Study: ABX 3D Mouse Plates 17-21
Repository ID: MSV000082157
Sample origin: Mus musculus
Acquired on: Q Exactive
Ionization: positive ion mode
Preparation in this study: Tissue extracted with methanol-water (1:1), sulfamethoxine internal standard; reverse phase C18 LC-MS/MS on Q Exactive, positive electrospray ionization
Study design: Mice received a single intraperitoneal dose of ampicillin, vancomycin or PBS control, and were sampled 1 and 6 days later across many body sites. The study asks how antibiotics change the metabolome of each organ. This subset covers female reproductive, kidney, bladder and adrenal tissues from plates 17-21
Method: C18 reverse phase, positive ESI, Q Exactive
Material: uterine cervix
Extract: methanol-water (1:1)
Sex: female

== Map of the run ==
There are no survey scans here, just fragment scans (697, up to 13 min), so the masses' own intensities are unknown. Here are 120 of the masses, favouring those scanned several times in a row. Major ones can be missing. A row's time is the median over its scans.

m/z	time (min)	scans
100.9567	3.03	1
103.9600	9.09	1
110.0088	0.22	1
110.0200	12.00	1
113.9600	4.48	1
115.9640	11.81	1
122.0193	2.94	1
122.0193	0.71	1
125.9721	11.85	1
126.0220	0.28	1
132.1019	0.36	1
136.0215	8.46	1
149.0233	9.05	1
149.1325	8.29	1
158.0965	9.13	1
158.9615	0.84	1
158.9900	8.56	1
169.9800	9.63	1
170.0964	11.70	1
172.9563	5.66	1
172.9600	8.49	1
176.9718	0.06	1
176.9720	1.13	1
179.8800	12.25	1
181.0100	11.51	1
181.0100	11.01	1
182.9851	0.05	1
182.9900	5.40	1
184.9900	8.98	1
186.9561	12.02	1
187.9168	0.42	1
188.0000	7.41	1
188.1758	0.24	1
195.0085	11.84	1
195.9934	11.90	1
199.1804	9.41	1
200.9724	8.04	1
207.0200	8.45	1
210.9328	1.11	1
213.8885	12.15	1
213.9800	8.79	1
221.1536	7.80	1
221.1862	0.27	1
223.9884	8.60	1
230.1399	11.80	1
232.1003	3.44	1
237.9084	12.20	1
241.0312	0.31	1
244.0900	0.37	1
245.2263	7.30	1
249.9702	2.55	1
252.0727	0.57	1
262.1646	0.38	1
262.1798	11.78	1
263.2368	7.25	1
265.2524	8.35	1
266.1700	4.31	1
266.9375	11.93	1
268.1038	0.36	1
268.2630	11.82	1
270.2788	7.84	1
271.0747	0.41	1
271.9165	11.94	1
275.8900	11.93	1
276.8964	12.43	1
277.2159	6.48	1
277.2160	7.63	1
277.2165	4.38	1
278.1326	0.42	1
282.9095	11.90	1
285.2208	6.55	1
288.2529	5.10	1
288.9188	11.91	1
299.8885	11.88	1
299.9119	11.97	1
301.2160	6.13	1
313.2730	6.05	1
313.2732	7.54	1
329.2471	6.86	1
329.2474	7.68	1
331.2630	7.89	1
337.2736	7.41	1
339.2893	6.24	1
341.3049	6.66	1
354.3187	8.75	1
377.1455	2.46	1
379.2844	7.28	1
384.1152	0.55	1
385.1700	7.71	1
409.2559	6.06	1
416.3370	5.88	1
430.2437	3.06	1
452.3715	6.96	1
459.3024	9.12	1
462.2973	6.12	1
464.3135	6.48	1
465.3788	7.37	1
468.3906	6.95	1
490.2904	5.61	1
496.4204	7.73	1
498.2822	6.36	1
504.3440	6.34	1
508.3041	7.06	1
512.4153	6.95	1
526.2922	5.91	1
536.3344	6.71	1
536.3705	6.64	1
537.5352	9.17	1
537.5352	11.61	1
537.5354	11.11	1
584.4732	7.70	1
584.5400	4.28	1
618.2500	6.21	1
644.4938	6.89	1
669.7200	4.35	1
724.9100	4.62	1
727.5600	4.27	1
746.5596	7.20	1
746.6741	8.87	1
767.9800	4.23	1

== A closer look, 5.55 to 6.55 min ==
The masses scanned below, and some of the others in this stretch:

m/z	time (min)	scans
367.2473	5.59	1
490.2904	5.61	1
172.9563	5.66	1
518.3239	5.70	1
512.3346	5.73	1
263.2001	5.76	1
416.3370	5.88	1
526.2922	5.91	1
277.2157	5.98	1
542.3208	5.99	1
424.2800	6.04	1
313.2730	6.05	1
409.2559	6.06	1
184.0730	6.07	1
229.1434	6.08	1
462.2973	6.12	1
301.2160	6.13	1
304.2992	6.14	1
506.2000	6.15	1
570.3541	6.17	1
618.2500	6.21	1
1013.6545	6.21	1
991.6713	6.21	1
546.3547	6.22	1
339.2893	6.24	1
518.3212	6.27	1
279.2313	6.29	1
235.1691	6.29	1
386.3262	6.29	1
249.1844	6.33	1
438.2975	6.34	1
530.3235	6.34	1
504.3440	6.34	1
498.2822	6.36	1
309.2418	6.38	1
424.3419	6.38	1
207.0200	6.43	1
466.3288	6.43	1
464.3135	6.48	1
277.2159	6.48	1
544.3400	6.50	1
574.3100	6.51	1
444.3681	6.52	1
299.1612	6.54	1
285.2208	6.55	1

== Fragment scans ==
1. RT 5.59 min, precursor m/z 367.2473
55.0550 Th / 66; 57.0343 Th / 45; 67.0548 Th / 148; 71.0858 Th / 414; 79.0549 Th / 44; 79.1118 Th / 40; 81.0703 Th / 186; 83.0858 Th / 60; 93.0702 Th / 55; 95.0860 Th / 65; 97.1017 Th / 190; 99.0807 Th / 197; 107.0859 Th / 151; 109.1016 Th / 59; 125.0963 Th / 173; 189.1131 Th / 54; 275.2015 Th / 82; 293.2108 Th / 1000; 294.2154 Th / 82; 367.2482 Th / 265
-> Ion formula C21H35O5+; adduct and structure open. (p = 0.96).
Fragment ions:
55.0550 C4H7+
57.0343 C3H5O+
67.0548 C5H7+
71.0858 C5H11+
79.0549 C6H7+
81.0703 C6H9+
83.0858 C6H11+
93.0702 C7H9+
95.0860 C7H11+
97.1017 C7H13+
99.0807 C6H11O+
107.0859 C8H11+
109.1016 C8H13+
125.0963 C8H13O+
189.1131 C9H17O4+
275.2015 C18H27O2+ (C3H8O3 lost)
293.2108 C18H29O3+ (C3H6O2 lost)
367.2482 C21H35O5+ precursor

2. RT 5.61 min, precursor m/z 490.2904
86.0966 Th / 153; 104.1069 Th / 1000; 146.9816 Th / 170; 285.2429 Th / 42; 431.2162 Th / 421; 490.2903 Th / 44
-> C22H46NO7P, seen as [M+Na]+: LPC 14:0. Compound class: lysophosphatidylcholine.
Fragment ions:
86.0966 C5H12N+
104.1069 C5H14NO+
146.9816 C2H5NaO4P+
285.2429 C17H33O3+
431.2162 C19H37NaO7P+ (C3H9N lost)
490.2903 C22H46NNaO7P+ precursor

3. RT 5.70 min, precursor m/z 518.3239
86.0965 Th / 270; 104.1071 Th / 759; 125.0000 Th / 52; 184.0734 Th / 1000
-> [M+H]+ of LPC 18:3, C26H48NO7P (rule-based lipid annotation).
Fragment ions:
86.0965 C5H12N+
104.1071 C5H14NO+
125.0000 C2H6O4P+
184.0734 C5H15NO4P+

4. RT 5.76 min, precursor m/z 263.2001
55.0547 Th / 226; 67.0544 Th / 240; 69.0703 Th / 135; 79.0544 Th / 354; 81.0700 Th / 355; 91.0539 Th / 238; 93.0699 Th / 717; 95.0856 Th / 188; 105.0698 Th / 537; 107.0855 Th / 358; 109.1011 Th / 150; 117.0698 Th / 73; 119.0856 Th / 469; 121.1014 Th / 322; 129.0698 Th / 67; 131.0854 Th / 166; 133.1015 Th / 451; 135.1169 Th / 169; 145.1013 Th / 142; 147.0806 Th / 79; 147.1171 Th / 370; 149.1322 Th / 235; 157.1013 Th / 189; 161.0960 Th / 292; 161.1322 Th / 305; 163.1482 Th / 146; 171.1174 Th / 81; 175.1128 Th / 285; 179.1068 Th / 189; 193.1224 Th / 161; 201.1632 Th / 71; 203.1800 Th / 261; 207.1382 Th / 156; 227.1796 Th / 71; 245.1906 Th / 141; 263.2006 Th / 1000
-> Ion formula C17H27O2+; adduct and structure open. (p = 1.00).
Fragment ions:
55.0547 C4H7+
67.0544 C5H7+
69.0703 C5H9+
79.0544 C6H7+
81.0700 C6H9+
91.0539 C7H7+
93.0699 C7H9+
95.0856 C7H11+
105.0698 C8H9+
107.0855 C8H11+
109.1011 C8H13+
117.0698 C9H9+
119.0856 C9H11+
121.1014 C9H13+
129.0698 C10H9+
131.0854 C10H11+
133.1015 C10H13+
135.1169 C10H15+
145.1013 C11H13+
147.0806 C10H11O+
147.1171 C11H15+
149.1322 C11H17+
161.0960 C11H13O+
161.1322 C12H17+
163.1482 C12H19+
179.1068 C11H15O2+ (C6H12 lost)
193.1224 C12H17O2+ (C5H10 lost)
201.1632 C15H21+ (C2H6O2 lost)
203.1800 C15H23+ (C2H4O2 lost)
207.1382 C13H19O2+ (C4H8 lost)
227.1796 C17H23+ (2 H2O lost)
245.1906 C17H25O+ (H2O lost)
263.2006 C17H27O2+ precursor

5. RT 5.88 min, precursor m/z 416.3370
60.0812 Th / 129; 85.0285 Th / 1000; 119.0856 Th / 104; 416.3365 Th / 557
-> Fragments are those of a acylcarnitine. Mass fits CAR 16:0;O, C23H45NO5, as [M+H]+. Only the carbons, unsaturation and extra oxygens of the chain are known.
Fragment ions:
60.0812 C3H10N+
85.0285 C4H5O2+
119.0856 C9H11+
416.3365 C23H46NO5+ precursor

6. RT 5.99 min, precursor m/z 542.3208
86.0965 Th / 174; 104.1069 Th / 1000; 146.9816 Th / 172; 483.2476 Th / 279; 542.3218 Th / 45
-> Ion C26H50NNaO7P+, likely [M+Na]+ of C26H50NO7P; structure open. (p = 0.99). Likely class: Glycerophospholipids.
Fragment ions:
86.0965 C5H12N+
104.1069 C5H14NO+
146.9816 C2H5NaO4P+
483.2476 C23H41NaO7P+ (C3H9N lost)
542.3218 C26H50NNaO7P+ precursor

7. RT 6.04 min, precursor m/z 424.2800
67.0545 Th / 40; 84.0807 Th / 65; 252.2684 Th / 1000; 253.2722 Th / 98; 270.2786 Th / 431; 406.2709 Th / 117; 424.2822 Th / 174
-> Ion C20H43NO6P+, likely [M+H]+ of C20H42NO6P; structure open. (p = 0.90). Likely class: Glycerophospholipids.
Fragment ions:
67.0545 C5H7+
84.0807 C5H10N+
252.2684 C17H34N+
270.2786 C17H36NO+
406.2709 C20H41NO5P+ (H2O lost)
424.2822 C20H43NO6P+ precursor

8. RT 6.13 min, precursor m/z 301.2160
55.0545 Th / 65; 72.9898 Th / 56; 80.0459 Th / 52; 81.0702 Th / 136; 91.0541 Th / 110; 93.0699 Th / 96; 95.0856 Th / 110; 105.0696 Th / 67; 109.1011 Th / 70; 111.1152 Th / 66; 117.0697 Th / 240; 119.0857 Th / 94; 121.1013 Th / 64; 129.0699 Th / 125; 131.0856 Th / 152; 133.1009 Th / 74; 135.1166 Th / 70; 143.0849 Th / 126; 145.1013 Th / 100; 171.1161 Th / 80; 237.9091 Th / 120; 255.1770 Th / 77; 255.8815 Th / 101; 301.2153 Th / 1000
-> Ion formula C20H29O2+; adduct and structure open. (p = 1.00).
Fragment ions:
55.0545 C4H7+
81.0702 C6H9+
91.0541 C7H7+
93.0699 C7H9+
95.0856 C7H11+
105.0696 C8H9+
109.1011 C8H13+
117.0697 C9H9+
119.0857 C9H11+
121.1013 C9H13+
129.0699 C10H9+
131.0856 C10H11+
133.1009 C10H13+
135.1166 C10H15+
143.0849 C11H11+
145.1013 C11H13+
171.1161 C13H15+
301.2153 C20H29O2+ precursor

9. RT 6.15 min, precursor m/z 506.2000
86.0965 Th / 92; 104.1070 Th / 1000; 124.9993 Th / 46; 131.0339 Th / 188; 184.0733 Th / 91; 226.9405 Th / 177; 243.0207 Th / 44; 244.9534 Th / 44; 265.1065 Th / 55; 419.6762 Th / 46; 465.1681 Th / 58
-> Tentative composition C25H32NO10+. Another ion of the same compound would help confirm this. (p = 0.60).
Fragment ions:
131.0339 C5H7O4+
265.1065 C14H17O5+

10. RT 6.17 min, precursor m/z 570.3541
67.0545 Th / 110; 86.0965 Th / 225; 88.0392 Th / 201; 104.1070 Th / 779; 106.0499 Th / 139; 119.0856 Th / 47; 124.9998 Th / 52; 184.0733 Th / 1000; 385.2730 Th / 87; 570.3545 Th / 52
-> [M+H]+ of LPC 22:5, C30H52NO7P (rule-based lipid annotation).
Fragment ions:
67.0545 C5H7+
86.0965 C5H12N+
88.0392 C3H6NO2+
104.1070 C5H14NO+
106.0499 C3H8NO3+
119.0856 C9H11+
124.9998 C2H6O4P+
184.0733 C5H15NO4P+
570.3545 C30H53NO7P+ precursor

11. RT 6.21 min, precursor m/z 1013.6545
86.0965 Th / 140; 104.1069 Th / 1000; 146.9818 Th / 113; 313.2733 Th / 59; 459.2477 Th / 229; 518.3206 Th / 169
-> Ion formula C48H100N2NaO14P2+; adduct and structure open. (p = 0.99). Likely class: Glycerophospholipids.
Fragment ions:
86.0965 C5H12N+
104.1069 C5H14NO+
146.9818 C2H5NaO4P+
518.3206 C24H50NNaO7P+

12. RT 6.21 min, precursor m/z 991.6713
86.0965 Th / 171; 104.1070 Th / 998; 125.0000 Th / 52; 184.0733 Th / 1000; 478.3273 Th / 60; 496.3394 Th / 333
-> Ion formula C48H101N2O14P2+; adduct and structure open. (p = 0.98). Likely class: Glycerophospholipids.
Fragment ions:
86.0965 C5H12N+
104.1070 C5H14NO+
125.0000 C2H6O4P+
184.0733 C5H15NO4P+
478.3273 C24H49NO6P+
496.3394 C24H51NO7P+

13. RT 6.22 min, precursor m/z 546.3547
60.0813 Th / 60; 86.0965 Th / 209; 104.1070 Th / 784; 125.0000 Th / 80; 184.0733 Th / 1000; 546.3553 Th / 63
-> Fragments are those of a lysophosphatidylcholine. Mass fits LPC 20:3, C28H52NO7P, as [M+H]+.
Fragment ions:
60.0813 C3H10N+
86.0965 C5H12N+
104.1070 C5H14NO+
125.0000 C2H6O4P+
184.0733 C5H15NO4P+
546.3553 C28H53NO7P+ precursor

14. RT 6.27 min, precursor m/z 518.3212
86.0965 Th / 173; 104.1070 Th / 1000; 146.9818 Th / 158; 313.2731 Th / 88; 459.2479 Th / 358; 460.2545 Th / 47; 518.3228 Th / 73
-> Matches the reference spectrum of LPC 16:0: C24H50NO7P, ion [M+Na]+. Class: lysophosphatidylcholine.
Fragment ions:
86.0965 C5H12N+
104.1070 C5H14NO+
146.9818 C2H5NaO4P+
313.2731 C19H37O3+
459.2479 C21H41NaO7P+ (C3H9N lost)
518.3228 C24H50NNaO7P+ precursor

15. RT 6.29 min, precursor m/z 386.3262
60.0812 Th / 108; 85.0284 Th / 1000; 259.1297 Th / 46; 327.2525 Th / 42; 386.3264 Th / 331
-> [M+H]+ of CAR 15:0, C22H43NO4 (rule-based lipid annotation).
Fragment ions:
60.0812 C3H10N+
85.0284 C4H5O2+
327.2525 C19H35O4+ (C3H9N lost)
386.3264 C22H44NO4+ precursor

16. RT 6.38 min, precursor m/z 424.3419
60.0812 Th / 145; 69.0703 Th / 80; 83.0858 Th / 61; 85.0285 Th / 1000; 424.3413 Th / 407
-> Ion formula C25H46NO4+; adduct and structure open. (p = 1.00). Likely class: Fatty Acyls.
Fragment ions:
60.0812 C3H10N+
69.0703 C5H9+
83.0858 C6H11+
85.0285 C4H5O2+
424.3413 C25H46NO4+ precursor

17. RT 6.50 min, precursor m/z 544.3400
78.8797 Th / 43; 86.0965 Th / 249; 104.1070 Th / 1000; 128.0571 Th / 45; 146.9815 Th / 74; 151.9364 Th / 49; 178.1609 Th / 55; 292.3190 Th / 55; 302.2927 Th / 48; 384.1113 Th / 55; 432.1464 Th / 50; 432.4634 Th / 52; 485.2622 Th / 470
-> Ion C26H52NNaO7P+, likely [M+Na]+ of C26H52NO7P; structure open. (p = 0.96). Likely class: Glycerophospholipids.
Fragment ions:
86.0965 C5H12N+
104.1070 C5H14NO+
146.9815 C2H5NaO4P+
485.2622 C23H43NaO7P+ (C3H9N lost)

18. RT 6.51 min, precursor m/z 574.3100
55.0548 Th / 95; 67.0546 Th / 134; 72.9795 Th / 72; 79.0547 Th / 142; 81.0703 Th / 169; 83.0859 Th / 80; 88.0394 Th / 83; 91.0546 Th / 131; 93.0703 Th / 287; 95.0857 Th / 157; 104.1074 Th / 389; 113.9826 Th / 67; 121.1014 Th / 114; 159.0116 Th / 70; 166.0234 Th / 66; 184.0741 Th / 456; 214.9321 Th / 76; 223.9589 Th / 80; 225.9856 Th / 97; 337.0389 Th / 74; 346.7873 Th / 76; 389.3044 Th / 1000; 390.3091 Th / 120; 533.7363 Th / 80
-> Fragments with one fitting formula: 121.1014 C9H13+, 104.1074 C5H14NO+, 95.0857 C7H11+, 93.0703 C7H9+, 91.0546 C7H7+, 88.0394 C3H6NO2+, 83.0859 C6H11+, 81.0703 C6H9+, 79.0547 C6H7+, 67.0546 C5H7+, 55.0548 C4H7+. Often a marker: 104.1074 (choline); isomers are possible.

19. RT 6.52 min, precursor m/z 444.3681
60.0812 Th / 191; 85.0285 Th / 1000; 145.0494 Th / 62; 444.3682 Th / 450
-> CAR 18:0;O, C25H49NO5, [M+H]+; acylcarnitine by its class-specific fragments.
Fragment ions:
60.0812 C3H10N+
85.0285 C4H5O2+
145.0494 C6H9O4+
444.3682 C25H50NO5+ precursor

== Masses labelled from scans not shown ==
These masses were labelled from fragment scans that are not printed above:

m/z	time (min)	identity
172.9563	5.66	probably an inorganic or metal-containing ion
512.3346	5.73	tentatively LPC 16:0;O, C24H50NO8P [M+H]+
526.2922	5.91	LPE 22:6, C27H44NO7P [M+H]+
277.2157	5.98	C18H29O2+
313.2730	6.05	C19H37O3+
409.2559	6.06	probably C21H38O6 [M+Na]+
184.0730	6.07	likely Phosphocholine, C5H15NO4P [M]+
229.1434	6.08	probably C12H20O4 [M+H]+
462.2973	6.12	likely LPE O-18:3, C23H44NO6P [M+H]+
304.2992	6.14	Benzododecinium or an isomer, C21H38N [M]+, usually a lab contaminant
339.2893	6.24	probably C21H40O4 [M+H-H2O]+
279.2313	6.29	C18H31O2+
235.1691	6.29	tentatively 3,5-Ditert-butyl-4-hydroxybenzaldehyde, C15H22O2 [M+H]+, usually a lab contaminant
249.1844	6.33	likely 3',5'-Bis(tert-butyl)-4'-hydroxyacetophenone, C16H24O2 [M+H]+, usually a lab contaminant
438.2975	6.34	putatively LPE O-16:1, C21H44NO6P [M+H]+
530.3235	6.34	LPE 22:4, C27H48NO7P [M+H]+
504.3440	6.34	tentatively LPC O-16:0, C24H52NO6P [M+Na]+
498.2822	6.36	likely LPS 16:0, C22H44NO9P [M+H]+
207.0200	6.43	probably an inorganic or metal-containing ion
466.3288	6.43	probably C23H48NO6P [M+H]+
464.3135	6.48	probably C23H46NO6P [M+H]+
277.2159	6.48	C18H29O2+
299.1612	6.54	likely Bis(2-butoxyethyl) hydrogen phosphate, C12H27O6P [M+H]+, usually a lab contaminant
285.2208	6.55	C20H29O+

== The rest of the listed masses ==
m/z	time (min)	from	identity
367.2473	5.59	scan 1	C21H35O5+
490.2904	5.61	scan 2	putatively LPC 14:0, C22H46NO7P [M+Na]+
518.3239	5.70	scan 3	LPC 18:3, C26H48NO7P [M+H]+
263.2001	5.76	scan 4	C17H27O2+
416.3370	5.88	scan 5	CAR 16:0;O, C23H45NO5 [M+H]+
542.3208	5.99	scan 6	probably C26H50NO7P [M+Na]+
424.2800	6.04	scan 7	probably C20H42NO6P [M+H]+
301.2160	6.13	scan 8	C20H29O2+
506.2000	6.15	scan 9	tentatively C25H32NO10+
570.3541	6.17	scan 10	LPC 22:5, C30H52NO7P [M+H]+
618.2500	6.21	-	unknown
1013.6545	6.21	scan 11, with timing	probably [2M+Na]+ of the molecule that gives 518.3212 (putatively LPC 16:0)
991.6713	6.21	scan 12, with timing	probably [2M+H]+ of the molecule that gives 518.3212 (putatively LPC 16:0)
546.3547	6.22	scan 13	LPC 20:3, C28H52NO7P [M+H]+
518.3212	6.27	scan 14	putatively LPC 16:0, C24H50NO7P [M+Na]+
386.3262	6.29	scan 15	CAR 15:0, C22H43NO4 [M+H]+
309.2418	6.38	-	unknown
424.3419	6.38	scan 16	C25H46NO4+
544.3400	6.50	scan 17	probably C26H52NO7P [M+Na]+
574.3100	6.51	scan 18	unknown
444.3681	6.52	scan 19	CAR 18:0;O, C25H49NO5 [M+H]+

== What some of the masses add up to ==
- At 6.27 min, 3 masses probably come from one molecule, putatively LPC 16:0 (C24H50NO7P): 518.3212 [M+Na]+, 991.6713 [2M+H]+ and 1013.6545 [2M+Na]+.